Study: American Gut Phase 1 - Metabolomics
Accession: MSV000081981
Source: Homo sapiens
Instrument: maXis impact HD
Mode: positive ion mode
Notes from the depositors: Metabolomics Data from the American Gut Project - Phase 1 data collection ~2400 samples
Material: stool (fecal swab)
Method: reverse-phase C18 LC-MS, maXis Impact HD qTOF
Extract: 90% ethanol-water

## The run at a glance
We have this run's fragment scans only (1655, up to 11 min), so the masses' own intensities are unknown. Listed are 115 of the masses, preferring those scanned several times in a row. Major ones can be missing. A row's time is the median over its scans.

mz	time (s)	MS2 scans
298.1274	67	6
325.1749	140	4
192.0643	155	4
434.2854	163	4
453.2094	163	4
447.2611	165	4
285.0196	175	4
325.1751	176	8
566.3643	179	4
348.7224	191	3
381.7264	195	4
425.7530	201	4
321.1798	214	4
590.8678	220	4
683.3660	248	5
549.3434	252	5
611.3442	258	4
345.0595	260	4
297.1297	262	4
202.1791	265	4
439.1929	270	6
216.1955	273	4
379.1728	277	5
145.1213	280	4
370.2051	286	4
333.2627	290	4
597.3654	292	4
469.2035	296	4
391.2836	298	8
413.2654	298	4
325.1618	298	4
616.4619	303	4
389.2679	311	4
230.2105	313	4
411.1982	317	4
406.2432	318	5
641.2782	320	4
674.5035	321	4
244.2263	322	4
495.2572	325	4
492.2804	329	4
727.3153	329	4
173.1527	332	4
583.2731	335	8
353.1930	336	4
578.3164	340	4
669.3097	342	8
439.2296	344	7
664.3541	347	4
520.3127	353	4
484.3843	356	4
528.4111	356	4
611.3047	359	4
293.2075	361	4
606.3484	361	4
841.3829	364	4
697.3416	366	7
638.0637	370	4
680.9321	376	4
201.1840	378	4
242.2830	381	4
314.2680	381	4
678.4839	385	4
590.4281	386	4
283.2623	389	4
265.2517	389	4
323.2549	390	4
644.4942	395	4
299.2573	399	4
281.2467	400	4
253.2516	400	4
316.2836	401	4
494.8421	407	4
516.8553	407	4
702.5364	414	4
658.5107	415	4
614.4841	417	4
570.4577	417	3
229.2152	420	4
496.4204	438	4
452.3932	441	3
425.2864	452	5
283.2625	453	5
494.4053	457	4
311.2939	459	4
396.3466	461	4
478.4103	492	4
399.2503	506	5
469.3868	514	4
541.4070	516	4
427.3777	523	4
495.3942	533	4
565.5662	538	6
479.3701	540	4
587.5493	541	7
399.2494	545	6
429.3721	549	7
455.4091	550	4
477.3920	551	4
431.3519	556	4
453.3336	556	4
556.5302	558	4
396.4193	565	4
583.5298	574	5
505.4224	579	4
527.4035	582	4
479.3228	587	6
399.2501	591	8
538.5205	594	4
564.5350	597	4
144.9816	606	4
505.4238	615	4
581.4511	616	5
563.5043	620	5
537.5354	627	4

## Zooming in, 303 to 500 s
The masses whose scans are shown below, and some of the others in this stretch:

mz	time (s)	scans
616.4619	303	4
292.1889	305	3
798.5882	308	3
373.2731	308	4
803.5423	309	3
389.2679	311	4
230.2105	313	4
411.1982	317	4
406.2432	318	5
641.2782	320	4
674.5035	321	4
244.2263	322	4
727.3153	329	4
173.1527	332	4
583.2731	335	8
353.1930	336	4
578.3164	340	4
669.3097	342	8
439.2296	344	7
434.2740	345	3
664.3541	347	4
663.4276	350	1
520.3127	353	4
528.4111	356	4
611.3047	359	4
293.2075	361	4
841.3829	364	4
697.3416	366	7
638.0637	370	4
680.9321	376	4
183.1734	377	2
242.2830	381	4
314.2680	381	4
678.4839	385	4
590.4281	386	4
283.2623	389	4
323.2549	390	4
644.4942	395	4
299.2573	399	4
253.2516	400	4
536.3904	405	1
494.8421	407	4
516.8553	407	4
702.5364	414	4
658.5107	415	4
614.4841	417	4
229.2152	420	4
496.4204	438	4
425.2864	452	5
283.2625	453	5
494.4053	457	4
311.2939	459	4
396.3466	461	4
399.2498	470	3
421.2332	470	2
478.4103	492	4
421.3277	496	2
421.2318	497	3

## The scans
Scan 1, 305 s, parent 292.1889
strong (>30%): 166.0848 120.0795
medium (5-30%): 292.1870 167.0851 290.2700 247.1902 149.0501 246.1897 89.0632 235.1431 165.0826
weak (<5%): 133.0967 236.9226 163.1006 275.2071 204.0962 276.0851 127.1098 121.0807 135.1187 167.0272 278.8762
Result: [M+H]+ of C17H25NO3; best candidate, uncertain: Phe-C8:0, CCCCCCCC(=O)NC(Cc1ccccc1)C(=O)O. This scan alone may not settle the call. Confidence 0.51.
Possible structures for C17H25NO3 [M+H]+ (probability): Phe-C8:0, CCCCCCCC(=O)NC(Cc1ccccc1)C(=O)O 0.51; none of these 0.49
Peaks: 120.0795: C8H10N+ (loss of C9H16O3); 166.0848: C9H12NO2+ (loss of C8H14O); 292.1870: C17H26NO3+ (precursor)

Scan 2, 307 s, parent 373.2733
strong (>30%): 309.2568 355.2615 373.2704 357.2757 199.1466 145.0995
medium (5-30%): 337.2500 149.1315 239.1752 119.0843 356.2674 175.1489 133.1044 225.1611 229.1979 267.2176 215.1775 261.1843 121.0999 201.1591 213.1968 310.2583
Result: The ion is C24H37O3+. Confidence 1.00.
Peaks: 119.0843: C9H11+; 121.0999: C9H13+; 145.0995: C11H13+; 149.1315: C11H17+; 199.1466: C15H19+ (loss of C9H18O3); 215.1775: C16H23+ (loss of C8H14O3); 261.1843: C17H25O2+ (loss of C7H12O); 309.2568: C23H33+ (loss of CH2O2 + H2O); 337.2500: C24H33O+ (loss of 2 H2O); 355.2615: C24H35O2+ (loss of H2O); 373.2704: C24H37O3+ (precursor)

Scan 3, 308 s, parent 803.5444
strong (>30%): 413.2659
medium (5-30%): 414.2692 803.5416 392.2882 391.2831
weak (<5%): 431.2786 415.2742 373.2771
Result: The ion is C48H76NaO8+. Confidence 1.00.
Peaks: 391.2831: C24H39O4+; 431.2786: C26H39O5+; 803.5416: C48H76NaO8+ (precursor)

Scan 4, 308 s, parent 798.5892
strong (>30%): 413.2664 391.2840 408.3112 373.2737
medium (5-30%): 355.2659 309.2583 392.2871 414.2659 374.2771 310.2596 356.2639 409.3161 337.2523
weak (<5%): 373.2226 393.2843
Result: The ion is C48H80NO8+. Another ion of the same compound would help confirm this. Confidence 0.94.
Peaks: 337.2523: C24H33O+; 373.2737: C24H37O3+; 391.2840: C24H39O4+; 408.3112: C24H42NO4+; 413.2664: C26H37O4+

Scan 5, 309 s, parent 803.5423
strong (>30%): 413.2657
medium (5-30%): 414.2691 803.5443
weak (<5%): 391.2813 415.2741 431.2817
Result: The ion is C48H76NaO8+. Confidence 1.00.

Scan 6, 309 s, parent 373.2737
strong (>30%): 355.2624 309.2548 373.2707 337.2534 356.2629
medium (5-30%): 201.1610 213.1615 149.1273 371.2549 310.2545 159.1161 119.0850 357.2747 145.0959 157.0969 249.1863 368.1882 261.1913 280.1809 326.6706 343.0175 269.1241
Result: The ion is C24H37O3+. Confidence 1.00.
Peaks: 119.0850: C9H11+; 159.1161: C12H15+; 309.2548: C23H33+ (loss of CH2O2 + H2O); 355.2624: C24H35O2+ (loss of H2O); 373.2707: C24H37O3+ (precursor)

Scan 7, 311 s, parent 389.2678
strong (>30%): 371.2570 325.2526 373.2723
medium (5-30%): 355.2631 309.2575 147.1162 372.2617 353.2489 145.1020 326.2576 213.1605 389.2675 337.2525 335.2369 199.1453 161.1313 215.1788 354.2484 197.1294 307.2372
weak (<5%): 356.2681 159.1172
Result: The ion is C24H37O4+. Confidence 1.00.
Peaks: 147.1162: C11H15+; 161.1313: C12H17+; 215.1788: C16H23+ (loss of C8H14O4); 309.2575: C23H33+ (loss of CH4O4); 325.2526: C23H33O+ (loss of CH2O2 + H2O); 335.2369: C24H31O+ (loss of 3 H2O); 371.2570: C24H35O3+ (loss of H2O); 389.2675: C24H37O4+ (precursor)

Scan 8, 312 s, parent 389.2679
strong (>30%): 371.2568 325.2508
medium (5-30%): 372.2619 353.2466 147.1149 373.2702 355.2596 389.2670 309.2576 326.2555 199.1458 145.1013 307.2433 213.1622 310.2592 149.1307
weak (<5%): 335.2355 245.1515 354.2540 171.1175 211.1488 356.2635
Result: The ion is C24H37O4+. Confidence 1.00.
Peaks: 145.1013: C11H13+; 213.1622: C16H21+ (loss of C8H16O4); 245.1515: C16H21O2+ (loss of C8H16O2); 309.2576: C23H33+ (loss of CH4O4); 325.2508: C23H33O+ (loss of CH2O2 + H2O); 335.2355: C24H31O+ (loss of 3 H2O); 353.2466: C24H33O2+ (loss of 2 H2O); 371.2568: C24H35O3+ (loss of H2O); 389.2670: C24H37O4+ (precursor)

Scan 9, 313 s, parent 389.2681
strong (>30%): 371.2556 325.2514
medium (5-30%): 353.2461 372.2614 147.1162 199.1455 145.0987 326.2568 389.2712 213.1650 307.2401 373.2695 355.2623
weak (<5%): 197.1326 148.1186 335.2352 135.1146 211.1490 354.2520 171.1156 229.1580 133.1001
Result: The ion is C24H37O4+. Confidence 1.00.
Peaks: 147.1162: C11H15+; 171.1156: C13H15+; 197.1326: C15H17+ (loss of C9H20O4); 307.2401: C23H31+; 325.2514: C23H33O+ (loss of CH2O2 + H2O); 335.2352: C24H31O+ (loss of 3 H2O); 353.2461: C24H33O2+ (loss of 2 H2O); 371.2556: C24H35O3+ (loss of H2O); 389.2712: C24H37O4+ (precursor)

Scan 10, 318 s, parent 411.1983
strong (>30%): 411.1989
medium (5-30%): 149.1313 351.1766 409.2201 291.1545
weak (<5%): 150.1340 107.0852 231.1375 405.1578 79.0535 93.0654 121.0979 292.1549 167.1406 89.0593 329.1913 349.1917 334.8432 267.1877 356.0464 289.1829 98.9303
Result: C19H32NaO8+; most likely C19H32O8 as [M+Na]+. No structure assigned. Confidence 0.96.
Peaks: 79.0535: C6H7+; 89.0593: C4H9O2+; 107.0852: C8H11+; 149.1313: C11H17+; 167.1406: C9H20NaO+; 291.1545: C15H24NaO4+ (loss of C4H8O4); 329.1913: C15H30NaO6+ (loss of C4H2O2); 351.1766: C17H28NaO6+ (loss of C2H4O2); 411.1989: C19H32NaO8+ (precursor)

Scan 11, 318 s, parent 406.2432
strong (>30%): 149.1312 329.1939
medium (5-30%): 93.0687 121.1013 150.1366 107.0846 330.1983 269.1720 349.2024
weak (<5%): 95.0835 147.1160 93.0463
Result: Appears at about the same time as scan 10, and together they fit one molecule, C19H32O8, as [M+Na]+ there and [M+NH4]+ here. So this ion is probably C19H36NO8+.
Peaks: 93.0687: C7H9+; 107.0846: C8H11+; 121.1013: C9H13+; 147.1160: C11H15+; 149.1312: C11H17+; 269.1720: C15H25O4+ (loss of C4H11NO4); 329.1939: C17H29O6+ (loss of C2H7NO2)

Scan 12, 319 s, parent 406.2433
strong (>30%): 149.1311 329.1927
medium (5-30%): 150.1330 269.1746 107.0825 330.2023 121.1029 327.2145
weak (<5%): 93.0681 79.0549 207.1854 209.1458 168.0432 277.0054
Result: Elutes with scan 10, and together they fit one molecule, C19H32O8, as [M+Na]+ there and [M+NH4]+ here. The ion is then C19H36NO8+.
Peaks: 149.1311: C11H17+; 269.1746: C15H25O4+ (loss of C4H11NO4); 327.2145: C18H31O5+ (loss of CH5NO3); 329.1927: C17H29O6+ (loss of C2H7NO2)

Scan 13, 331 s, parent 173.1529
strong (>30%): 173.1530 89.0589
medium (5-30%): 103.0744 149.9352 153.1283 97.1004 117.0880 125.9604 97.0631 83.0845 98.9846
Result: C10H21O2+; most likely C10H20O2 as [M+H]+. No structure assigned. Confidence 0.93.
Possible structures for C10H20O2 [M+H]+ (probability): Capric acid, CCCCCCCCCC(=O)O 0.21; Methyl nonanoate, CCCCCCCCC(=O)OC 0.04; none of these 0.75
Peaks: 83.0845: C6H11+ (loss of C4H10O2); 97.1004: C7H13+ (loss of C3H8O2); 103.0744: C5H11O2+ (loss of C5H10); 173.1530: C10H21O2+ (precursor)

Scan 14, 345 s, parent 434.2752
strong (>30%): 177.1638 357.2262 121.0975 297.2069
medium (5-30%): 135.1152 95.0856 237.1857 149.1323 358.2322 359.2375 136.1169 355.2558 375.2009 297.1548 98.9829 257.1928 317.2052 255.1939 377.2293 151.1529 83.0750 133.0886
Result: The ion is C21H40NO8+. Confidence 1.00.
Peaks: 95.0856: C7H11+; 135.1152: C10H15+; 149.1323: C11H17+; 177.1638: C13H21+; 255.1939: C15H27O3+ (loss of C6H13NO5); 297.1548: C12H25O8+ (loss of C9H15N); 297.2069: C20H27NO+•; 357.2262: C19H33O6+ (loss of C2H7NO2); 375.2009: C18H31O8+ (loss of C3H9N)

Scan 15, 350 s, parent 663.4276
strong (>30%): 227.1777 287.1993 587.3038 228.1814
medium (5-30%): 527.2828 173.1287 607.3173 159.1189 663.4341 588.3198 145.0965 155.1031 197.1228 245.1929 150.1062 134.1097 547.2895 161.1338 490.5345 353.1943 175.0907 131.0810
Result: Fragments with one fitting formula: 145.0965 C6H13N2O2+, 131.0810 C5H11N2O2+. No confident formula. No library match.

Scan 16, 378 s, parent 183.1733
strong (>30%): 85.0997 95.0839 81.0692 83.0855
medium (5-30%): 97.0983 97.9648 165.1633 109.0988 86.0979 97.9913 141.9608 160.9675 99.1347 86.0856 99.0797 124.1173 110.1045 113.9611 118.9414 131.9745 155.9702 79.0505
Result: Precursor loses H2O to 165.1633. Fragments with one fitting formula: 165.1633 C12H21+, 83.0855 C6H11+, 81.0692 C6H9+. No confident formula. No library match.

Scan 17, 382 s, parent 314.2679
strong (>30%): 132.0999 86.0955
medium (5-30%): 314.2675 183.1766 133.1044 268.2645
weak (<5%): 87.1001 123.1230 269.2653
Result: Tentative composition C18H36NO3+. This scan alone may not settle the call. Much of the strong signal is not assigned to this ion.

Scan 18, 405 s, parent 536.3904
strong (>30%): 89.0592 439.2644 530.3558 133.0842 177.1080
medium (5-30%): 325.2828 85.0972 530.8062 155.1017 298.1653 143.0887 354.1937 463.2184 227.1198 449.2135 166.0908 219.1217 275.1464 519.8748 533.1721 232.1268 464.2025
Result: Fragments with one fitting formula: 89.0592 C4H9O2+. No confident formula. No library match.

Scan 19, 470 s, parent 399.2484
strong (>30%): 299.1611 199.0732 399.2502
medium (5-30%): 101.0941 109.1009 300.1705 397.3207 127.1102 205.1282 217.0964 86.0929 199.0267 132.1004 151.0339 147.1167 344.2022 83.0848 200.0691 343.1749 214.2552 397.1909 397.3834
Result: [M+H]+ of C18H39O7P; best candidate, uncertain: Tri(butoxyethyl)phosphate, CCCCOCCOP(=O)(OCCOCCCC)OCCOCCCC. This scan alone may not settle the call. Confidence 0.54.
Possible structures for C18H39O7P [M+H]+ (probability): Tri(butoxyethyl)phosphate, CCCCOCCOP(=O)(OCCOCCCC)OCCOCCCC 0.65; tris[1-(2-methylpropoxy)ethyl] phosphate, CC(C)COC(C)OP(=O)(OC(C)OCC(C)C)OC(C)OCC(C)C 0.05; none of these 0.30
Peaks: 83.0848: C6H11+; 109.1009: C8H13+; 127.1102: C8H15O+; 147.1167: C11H15+; 199.0732: C6H16O5P+; 299.1611: C12H28O6P+ (loss of C6H12O); 399.2502: C18H40O7P+ (precursor)

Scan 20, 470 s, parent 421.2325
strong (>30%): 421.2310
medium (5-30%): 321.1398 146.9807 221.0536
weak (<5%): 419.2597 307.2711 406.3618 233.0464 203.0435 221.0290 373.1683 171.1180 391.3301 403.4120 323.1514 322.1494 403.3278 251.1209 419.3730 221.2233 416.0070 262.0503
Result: The ion is C18H39NaO7P+.

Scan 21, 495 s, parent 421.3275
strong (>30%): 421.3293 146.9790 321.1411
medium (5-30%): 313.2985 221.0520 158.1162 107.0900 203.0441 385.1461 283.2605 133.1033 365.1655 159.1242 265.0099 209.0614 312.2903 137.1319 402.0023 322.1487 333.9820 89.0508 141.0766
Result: Tentative composition C24H46NaO4+. Another ion of the same compound would help confirm this.

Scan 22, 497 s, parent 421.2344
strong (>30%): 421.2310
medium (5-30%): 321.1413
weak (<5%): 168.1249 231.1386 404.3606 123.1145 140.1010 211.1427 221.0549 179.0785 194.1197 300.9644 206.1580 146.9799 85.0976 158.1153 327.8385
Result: [M+Na]+ of C18H39O7P, probably Tri(butoxyethyl)phosphate, CCCCOCCOP(=O)(OCCOCCCC)OCCOCCCC.

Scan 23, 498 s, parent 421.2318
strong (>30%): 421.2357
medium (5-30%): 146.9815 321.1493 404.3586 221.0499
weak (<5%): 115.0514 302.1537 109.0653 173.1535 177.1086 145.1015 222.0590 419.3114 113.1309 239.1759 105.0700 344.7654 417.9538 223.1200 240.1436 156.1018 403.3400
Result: Fragments with one fitting formula: 173.1535 C10H21O2+, 156.1018 C8H14NO2+, 145.1015 C11H13+, 105.0700 C8H9+. No confident formula. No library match.

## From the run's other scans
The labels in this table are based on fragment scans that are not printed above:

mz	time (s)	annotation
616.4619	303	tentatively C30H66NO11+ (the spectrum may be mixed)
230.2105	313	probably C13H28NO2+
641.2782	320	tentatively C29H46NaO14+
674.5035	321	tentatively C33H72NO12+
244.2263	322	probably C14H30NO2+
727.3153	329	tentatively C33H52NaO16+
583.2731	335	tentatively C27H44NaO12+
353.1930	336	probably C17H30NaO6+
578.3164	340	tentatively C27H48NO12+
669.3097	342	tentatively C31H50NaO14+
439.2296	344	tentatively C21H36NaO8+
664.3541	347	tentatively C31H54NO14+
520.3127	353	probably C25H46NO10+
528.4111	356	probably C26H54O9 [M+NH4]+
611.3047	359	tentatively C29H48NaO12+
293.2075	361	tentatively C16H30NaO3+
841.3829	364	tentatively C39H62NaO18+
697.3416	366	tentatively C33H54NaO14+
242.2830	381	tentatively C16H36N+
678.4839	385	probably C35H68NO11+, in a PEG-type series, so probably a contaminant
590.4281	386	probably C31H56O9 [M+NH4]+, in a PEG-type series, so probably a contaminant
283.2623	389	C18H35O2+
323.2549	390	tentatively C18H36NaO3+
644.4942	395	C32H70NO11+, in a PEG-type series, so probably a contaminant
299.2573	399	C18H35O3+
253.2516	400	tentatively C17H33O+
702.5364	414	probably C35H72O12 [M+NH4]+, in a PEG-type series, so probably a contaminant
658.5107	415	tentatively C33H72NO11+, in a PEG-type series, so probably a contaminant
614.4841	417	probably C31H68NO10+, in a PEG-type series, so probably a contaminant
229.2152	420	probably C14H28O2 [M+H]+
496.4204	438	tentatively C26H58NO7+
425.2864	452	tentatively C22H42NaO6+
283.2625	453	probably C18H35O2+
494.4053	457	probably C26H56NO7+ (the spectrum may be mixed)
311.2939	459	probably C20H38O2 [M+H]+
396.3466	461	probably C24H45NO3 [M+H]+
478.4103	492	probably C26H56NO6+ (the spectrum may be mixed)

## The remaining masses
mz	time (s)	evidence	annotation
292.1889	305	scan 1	tentatively Phe-C8:0, C17H25NO3 [M+H]+
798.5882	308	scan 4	probably C48H80NO8+
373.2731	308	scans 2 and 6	C24H37O3+
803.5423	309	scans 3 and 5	C48H76NaO8+
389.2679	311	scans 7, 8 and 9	C24H37O4+
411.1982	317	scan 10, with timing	probably [M+Na]+ of the molecule that gives 406.2432 (C19H32O8)
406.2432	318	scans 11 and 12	probably C19H32O8 [M+NH4]+
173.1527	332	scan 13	probably C10H20O2 [M+H]+
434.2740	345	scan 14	C21H40NO8+
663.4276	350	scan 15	unknown
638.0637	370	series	probably a PEG-type polymer or detergent, one of a series 44.026 Da apart in neutral mass
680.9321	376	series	probably a PEG-type polymer or detergent, one of a series 44.026 Da apart in neutral mass
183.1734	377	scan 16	unknown
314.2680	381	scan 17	tentatively C18H36NO3+ (the spectrum may be mixed)
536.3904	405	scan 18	unknown
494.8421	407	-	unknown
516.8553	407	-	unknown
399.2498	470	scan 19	tentatively Tri(butoxyethyl)phosphate, C18H39O7P [M+H]+, usually a lab contaminant
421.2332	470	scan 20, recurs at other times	probably C18H39NaO7P+ (perhaps background, or a peak's tail)
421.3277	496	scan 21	tentatively C24H46NaO4+
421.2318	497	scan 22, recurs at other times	likely Tri(butoxyethyl)phosphate, C18H39O7P [M+Na]+, usually a lab contaminant (perhaps background, or a peak's tail)

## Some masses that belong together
- At 318 s, 2 masses probably come from one molecule, C19H32O8: 406.2432 [M+NH4]+ and 411.1982 [M+Na]+.